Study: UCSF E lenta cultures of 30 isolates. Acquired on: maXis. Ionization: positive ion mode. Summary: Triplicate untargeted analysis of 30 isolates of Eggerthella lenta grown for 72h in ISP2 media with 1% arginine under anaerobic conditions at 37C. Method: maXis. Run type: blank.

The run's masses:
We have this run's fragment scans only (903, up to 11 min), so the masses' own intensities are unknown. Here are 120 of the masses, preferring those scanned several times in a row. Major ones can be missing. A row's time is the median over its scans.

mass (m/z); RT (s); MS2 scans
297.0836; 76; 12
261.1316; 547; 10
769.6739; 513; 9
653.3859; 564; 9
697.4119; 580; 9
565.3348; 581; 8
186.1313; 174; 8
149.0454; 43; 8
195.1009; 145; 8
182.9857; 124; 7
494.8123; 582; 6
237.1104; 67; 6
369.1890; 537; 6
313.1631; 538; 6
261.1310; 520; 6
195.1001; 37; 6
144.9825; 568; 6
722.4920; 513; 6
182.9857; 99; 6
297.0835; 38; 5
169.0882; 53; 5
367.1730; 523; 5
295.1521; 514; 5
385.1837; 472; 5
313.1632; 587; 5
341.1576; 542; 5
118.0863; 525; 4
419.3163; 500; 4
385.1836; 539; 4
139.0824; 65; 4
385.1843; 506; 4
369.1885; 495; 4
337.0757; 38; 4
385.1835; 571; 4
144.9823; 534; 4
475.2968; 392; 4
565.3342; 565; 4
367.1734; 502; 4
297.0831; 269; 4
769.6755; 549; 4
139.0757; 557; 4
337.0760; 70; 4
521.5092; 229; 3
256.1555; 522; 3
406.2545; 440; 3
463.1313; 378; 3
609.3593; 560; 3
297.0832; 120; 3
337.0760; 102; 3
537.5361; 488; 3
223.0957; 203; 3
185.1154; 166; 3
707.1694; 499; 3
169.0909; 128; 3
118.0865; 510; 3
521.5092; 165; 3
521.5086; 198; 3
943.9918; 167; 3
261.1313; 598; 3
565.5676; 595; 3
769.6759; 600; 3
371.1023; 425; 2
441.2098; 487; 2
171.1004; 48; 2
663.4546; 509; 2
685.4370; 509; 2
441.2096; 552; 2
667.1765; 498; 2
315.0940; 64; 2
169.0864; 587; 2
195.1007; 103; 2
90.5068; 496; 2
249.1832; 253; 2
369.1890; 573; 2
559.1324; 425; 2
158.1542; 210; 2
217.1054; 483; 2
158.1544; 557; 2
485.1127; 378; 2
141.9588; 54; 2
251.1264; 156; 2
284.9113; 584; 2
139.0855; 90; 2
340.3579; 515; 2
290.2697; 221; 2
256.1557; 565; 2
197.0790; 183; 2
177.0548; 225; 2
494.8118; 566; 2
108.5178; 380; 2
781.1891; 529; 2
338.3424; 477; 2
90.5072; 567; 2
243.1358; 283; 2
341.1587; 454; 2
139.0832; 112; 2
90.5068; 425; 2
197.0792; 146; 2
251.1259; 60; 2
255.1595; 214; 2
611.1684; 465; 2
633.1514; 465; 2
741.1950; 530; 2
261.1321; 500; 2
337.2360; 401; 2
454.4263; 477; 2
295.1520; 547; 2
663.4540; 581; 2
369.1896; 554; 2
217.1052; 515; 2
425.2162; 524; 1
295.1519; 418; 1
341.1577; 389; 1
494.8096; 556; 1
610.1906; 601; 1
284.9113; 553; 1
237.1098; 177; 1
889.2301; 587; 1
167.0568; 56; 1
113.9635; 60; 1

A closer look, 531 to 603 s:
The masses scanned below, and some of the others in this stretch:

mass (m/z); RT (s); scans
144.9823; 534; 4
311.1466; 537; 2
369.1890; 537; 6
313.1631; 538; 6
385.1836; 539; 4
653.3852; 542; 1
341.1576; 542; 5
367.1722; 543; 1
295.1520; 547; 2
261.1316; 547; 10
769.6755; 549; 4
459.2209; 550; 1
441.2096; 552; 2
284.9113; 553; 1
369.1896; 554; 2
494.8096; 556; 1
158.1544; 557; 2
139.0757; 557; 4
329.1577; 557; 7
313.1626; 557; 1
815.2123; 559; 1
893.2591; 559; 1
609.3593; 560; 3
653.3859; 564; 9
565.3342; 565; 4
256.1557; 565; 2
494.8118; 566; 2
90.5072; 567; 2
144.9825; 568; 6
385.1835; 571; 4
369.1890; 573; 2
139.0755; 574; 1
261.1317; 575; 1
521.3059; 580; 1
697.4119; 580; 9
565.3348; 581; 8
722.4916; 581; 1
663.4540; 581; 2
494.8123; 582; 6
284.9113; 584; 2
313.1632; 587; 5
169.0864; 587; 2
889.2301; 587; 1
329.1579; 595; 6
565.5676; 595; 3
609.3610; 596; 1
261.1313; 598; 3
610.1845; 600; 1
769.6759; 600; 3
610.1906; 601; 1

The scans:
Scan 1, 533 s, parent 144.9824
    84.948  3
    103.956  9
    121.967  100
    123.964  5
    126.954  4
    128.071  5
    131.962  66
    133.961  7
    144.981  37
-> Reads as inorganic or metal-containing ion. Confidence 0.80.

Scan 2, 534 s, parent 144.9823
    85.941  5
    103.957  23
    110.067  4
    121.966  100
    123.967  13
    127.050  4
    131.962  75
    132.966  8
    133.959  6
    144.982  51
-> Reads as inorganic or metal-containing ion. Confidence 0.80.

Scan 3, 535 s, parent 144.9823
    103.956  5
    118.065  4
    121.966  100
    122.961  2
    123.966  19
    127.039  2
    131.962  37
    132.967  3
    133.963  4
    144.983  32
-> Reads as inorganic or metal-containing ion. Confidence 0.80.

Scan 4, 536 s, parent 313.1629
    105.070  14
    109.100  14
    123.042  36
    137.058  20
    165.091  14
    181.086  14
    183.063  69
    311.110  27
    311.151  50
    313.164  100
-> Ion formula probably C14H26NaO6+. The call may need more than this one scan.

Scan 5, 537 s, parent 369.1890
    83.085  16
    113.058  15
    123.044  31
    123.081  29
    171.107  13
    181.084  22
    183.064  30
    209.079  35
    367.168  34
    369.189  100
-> Small ions: 83.085 C6H11+. Formula: undetermined. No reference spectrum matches.

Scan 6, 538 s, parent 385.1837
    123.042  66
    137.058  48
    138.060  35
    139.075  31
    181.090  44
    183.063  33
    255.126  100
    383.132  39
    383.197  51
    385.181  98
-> Formula: undetermined. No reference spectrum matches.

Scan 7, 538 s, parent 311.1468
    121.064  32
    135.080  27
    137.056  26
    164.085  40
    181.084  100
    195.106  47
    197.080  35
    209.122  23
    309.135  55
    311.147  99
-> Ion formula probably C14H24NaO6+. A better scan would help confirm this.

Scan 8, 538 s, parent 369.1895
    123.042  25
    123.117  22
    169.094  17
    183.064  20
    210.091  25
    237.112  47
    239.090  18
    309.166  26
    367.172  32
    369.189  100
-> Small ions: 123.117 C9H15+. Formula: undetermined. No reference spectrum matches.

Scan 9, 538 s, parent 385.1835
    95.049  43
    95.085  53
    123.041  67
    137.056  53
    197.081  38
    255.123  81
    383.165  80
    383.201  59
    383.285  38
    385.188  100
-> Small ions: 95.085 C7H11+. Formula: undetermined. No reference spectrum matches.

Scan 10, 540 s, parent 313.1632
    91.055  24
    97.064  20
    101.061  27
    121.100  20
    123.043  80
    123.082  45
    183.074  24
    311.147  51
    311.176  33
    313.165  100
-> Small ions: 91.055 C7H7+. Formula: undetermined. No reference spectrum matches.

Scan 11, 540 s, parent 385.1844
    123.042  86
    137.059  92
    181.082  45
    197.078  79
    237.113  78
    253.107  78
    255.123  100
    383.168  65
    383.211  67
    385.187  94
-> Ion formula probably C19H29O8+. A better scan would help confirm this. Some main peaks are unassigned, so the spectrum may be mixed.

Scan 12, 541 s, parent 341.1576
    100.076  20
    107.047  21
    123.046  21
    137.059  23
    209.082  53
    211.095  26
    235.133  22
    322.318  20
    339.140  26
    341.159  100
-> Ion formula probably C15H26NaO7+. The call may need more than this one scan.

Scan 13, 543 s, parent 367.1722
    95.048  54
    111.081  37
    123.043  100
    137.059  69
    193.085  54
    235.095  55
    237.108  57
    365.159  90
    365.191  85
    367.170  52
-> Ion formula probably C19H23N6S+. A better scan would help confirm this. Some main peaks are unassigned, so the spectrum may be mixed.

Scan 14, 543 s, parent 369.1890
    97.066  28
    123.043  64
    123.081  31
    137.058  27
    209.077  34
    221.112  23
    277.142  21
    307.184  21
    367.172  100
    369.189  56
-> Formula: undetermined. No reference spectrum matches.

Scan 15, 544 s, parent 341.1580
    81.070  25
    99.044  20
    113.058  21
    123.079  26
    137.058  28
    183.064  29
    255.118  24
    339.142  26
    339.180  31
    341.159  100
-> Ion formula probably C16H22N4NaO3+. This ion alone may not settle the call. Confidence 0.53.
Fragment ions:
  81.070 = C6H9+
  99.044 = C5H7O2+
  113.058 = C4H10NaO2+
  123.079 = C6H12NaO+
  137.058 = C6H10NaO2+
  183.064 = C8H8N4Na+
  341.159 = precursor

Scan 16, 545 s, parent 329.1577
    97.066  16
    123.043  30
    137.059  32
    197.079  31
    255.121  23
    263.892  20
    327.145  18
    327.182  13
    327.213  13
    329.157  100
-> Ion formula probably C14H26NaO7+. This ion alone may not settle the call.

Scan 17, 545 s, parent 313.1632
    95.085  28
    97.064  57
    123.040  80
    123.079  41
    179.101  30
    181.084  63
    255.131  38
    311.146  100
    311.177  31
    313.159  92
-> Small ions: 95.085 C7H11+. Formula: undetermined. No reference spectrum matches.

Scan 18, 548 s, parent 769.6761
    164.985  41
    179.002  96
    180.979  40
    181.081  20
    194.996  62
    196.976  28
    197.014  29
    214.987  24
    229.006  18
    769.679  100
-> Formula: undetermined. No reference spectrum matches.

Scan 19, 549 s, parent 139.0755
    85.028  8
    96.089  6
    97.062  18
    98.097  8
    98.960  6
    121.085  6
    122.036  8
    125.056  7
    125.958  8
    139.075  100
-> Ion C8H11O2+, likely [M+H]+ of C8H10O2; structure open.

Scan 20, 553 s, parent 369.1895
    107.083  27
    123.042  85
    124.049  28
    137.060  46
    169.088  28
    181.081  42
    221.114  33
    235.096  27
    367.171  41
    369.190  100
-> Ion formula probably C19H29O7+. A better scan would help confirm this. Some main peaks are unassigned, so the spectrum may be mixed.

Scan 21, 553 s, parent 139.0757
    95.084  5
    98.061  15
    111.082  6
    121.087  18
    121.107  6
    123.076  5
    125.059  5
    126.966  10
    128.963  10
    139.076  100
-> Ion C8H11O2+, likely [M+H]+ of C8H10O2; structure open.

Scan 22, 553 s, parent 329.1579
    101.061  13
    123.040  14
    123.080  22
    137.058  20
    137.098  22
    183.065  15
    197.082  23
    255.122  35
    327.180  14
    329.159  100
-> Ion formula probably C14H26NaO7+. This ion alone may not settle the call.

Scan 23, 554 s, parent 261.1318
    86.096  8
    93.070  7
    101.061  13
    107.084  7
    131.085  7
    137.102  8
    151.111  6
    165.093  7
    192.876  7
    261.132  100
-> Small ions: 131.085 C10H11+, 93.070 C7H9+, 86.096 C5H12N+. Formula: undetermined. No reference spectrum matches.

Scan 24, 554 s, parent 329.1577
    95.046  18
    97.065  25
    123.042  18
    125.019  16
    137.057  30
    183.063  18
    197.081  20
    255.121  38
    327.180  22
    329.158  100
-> Ion formula probably C14H26NaO7+. This ion alone may not settle the call. Confidence 0.77.
Fragment ions:
  95.046 = C4H8NaO+
  97.065 = C6H9O+
  123.042 = C5H8NaO2+
  137.057 = C6H10NaO2+
  183.063 = C7H12NaO4+
  255.121 = C11H20NaO5+
  329.158 = precursor

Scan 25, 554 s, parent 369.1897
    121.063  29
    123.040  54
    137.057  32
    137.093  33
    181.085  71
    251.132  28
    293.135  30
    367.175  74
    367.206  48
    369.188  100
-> Formula: undetermined. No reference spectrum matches.

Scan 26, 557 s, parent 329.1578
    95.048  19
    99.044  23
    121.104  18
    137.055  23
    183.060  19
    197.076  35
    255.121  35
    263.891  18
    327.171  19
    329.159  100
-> Ion formula probably C14H26NaO7+. This ion alone may not settle the call.

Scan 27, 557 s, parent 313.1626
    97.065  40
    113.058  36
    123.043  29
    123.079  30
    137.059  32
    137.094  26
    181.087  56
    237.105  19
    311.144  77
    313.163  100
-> Small ions: 97.065 C6H9O+. Formula: undetermined. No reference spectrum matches.

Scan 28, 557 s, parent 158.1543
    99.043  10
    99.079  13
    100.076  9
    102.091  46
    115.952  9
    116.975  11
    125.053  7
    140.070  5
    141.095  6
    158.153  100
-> Losses from the precursor: C4H8 to 102.091. Small ions: 100.076 C5H10NO+. Formula candidates: C9H20NO+, score 0.13. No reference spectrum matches.

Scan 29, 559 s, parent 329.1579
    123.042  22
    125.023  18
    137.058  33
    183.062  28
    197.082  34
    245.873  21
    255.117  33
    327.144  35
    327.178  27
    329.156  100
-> Ion formula probably C14H26NaO7+. This ion alone may not settle the call.

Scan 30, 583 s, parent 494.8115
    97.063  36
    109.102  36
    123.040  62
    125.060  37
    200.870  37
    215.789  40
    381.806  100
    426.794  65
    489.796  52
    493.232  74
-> Small ions: 125.060 C7H9O2+, 109.102 C8H13+. Formula: undetermined. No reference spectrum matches.

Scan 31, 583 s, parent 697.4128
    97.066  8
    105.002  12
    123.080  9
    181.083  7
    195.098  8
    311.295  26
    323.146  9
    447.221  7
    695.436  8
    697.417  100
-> Small ions: 97.066 C6H9O+. Formula: undetermined. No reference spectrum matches.

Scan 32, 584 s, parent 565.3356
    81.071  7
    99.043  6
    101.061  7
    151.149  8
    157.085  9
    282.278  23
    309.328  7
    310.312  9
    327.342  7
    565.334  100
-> Small ions: 151.149 C11H19+, 101.061 C5H9O2+, 81.071 C6H9+. Formula: undetermined. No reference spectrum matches.

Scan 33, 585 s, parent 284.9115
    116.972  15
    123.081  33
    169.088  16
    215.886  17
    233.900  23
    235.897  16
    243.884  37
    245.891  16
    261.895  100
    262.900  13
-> Formula: undetermined. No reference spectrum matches.

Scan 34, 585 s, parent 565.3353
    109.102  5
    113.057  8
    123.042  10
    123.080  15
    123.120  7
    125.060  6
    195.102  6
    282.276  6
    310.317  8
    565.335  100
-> Small ions: 109.102 C8H13+. Formula: undetermined. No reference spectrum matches.

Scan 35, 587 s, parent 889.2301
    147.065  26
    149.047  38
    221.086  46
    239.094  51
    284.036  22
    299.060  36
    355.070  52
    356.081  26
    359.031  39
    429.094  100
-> Reads as siloxane background ion. A better scan would help confirm this. Confidence 0.93.

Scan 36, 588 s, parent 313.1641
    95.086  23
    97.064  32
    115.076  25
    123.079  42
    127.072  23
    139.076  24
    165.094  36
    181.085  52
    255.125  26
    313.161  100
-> Small ions: 115.076 C6H11O2+, 95.086 C7H11+. Formula: undetermined. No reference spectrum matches.

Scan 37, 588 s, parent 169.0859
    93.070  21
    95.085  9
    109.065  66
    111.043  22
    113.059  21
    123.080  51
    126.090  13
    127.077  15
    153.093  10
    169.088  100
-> Ion C9H13O3+, likely [M+H]+ of C9H12O3; structure open. Confidence 0.82.
Fragment ions:
  93.070 = C7H9+
  95.085 = C7H11+
  109.065 = C7H9O+
  111.043 = C6H7O2+
  123.080 = C8H11O+
  169.088 = precursor
Possible structures for C9H12O3 [M+H]+ (probability):
  3-acetyl-4-ethenyl-5-methyloxolan-2-one, C=CC1C(C)OC(=O)C1C(C)=O, p=0.11
  3-(2-methylbut-1-enyl)oxolane-2,5-dione, CCC(C)=CC1CC(=O)OC1=O, p=0.04
  other, p=0.85

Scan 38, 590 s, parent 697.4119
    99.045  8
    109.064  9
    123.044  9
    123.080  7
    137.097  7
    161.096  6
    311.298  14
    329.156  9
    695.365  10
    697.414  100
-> Small ions: 137.097 C9H13O+, 99.045 C5H7O2+. Formula: undetermined. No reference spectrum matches.

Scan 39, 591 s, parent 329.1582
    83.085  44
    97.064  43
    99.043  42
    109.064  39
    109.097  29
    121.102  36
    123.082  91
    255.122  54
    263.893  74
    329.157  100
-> Ion formula probably C14H26NaO7+. This ion alone may not settle the call.

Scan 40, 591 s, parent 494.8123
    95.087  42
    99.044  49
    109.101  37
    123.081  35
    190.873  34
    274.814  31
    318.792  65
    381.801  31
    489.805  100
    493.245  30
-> Small ions: 109.101 C8H13+. Formula: undetermined. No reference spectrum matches.

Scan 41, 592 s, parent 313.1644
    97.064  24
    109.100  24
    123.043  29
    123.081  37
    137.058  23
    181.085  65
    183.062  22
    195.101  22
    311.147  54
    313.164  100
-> Ion formula probably C16H25O6+. A better scan would help confirm this.

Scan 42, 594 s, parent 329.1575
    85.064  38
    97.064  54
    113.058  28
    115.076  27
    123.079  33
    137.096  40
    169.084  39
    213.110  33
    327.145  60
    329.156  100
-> Ion formula probably C14H26NaO7+. This ion alone may not settle the call.

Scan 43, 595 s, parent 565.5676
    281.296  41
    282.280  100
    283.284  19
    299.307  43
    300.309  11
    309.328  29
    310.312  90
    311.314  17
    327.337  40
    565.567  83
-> [M+H]+ of C36H72N2O2; probably N-[2-(hexadecanoylamino)ethyl]octadecanamide, CCCCCCCCCCCCCCCCCC(=O)NCCNC(=O)CCCCCCCCCCCCCCC or a near isomer. Confidence 0.73. Likely class: Fatty Acyls.
Fragment ions:
  281.296 = C18H37N2+
  282.280 = C18H36NO+
  299.307 = C18H39N2O+
  309.328 = C20H41N2+
  310.312 = C20H40NO+
  327.337 = C20H43N2O+
  565.567 = precursor

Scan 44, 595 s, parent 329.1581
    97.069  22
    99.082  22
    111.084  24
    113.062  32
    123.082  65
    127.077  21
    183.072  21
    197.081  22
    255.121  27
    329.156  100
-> Ion formula probably C14H26NaO7+. This ion alone may not settle the call. Some main peaks are unassigned, so the spectrum may be mixed.

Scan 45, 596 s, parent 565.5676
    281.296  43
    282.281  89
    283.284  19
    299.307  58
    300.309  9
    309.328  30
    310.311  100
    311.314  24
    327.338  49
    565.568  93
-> [M+H]+ of C36H72N2O2; probably N-[2-(hexadecanoylamino)ethyl]octadecanamide, CCCCCCCCCCCCCCCCCC(=O)NCCNC(=O)CCCCCCCCCCCCCCC or a near isomer. Confidence 0.73. Likely class: Fatty Acyls.
Fragment ions:
  281.296 = C18H37N2+
  282.281 = C18H36NO+
  299.307 = C18H39N2O+
  309.328 = C20H41N2+
  310.311 = C20H40NO+
  327.338 = C20H43N2O+
  565.568 = precursor

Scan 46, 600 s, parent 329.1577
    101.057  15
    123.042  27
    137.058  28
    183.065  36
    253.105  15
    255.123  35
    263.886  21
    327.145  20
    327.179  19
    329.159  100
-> Formula: undetermined. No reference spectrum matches.

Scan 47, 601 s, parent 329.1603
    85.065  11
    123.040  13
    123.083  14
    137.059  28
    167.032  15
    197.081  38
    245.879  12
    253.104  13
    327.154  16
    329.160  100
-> Ion formula probably C16H25O7+.

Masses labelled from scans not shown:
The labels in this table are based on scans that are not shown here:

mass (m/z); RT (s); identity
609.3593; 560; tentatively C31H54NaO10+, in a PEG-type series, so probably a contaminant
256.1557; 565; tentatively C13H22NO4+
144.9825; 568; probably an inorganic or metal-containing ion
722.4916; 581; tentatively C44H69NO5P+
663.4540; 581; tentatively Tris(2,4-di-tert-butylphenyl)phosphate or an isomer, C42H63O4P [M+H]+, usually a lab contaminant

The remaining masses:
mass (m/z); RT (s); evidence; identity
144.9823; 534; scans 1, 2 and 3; probably an inorganic or metal-containing ion
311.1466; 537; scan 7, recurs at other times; tentatively C14H24NaO6+ (perhaps background, or a peak's tail)
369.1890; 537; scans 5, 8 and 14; unknown
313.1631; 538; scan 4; tentatively C14H26NaO6+
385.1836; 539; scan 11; tentatively C19H29O8+ (the spectrum may be mixed)
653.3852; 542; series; probably an ethoxylated polymer, in a series with steps of C2H4O
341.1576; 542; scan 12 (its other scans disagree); tentatively C15H26NaO7+
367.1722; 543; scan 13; tentatively C19H23N6S+ (the spectrum may be mixed)
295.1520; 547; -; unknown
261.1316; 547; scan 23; unknown
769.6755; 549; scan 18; unknown
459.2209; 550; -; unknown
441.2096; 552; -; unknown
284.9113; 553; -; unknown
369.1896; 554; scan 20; tentatively C19H29O7+ (the spectrum may be mixed)
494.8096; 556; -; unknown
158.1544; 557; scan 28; unknown
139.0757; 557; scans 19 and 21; probably C8H10O2 [M+H]+
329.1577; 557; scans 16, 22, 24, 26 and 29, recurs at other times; tentatively C14H26NaO7+ (perhaps background, or a peak's tail)
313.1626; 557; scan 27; unknown
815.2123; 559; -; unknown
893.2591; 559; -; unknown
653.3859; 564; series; probably an ethoxylated polymer, in a series with steps of C2H4O
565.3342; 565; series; probably an ethoxylated polymer, in a series with steps of C2H4O
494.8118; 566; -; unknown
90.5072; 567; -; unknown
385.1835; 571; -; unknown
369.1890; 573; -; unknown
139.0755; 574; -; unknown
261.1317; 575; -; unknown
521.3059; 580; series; probably an ethoxylated polymer, in a series with steps of C2H4O
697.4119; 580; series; probably an ethoxylated polymer, in a series with steps of C2H4O
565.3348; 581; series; probably an ethoxylated polymer, in a series with steps of C2H4O
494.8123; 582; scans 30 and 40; unknown
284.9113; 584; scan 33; unknown
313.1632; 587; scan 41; tentatively C16H25O6+
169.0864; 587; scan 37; probably C9H12O3 [M+H]+
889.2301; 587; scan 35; probably a siloxane background ion
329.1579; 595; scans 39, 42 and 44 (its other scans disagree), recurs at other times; tentatively C14H26NaO7+ (perhaps background, or a peak's tail)
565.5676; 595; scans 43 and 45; likely N-[2-(hexadecanoylamino)ethyl]octadecanamide or an isomer, C36H72N2O2 [M+H]+, usually a lab contaminant
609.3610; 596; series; probably an ethoxylated polymer, in a series with steps of C2H4O
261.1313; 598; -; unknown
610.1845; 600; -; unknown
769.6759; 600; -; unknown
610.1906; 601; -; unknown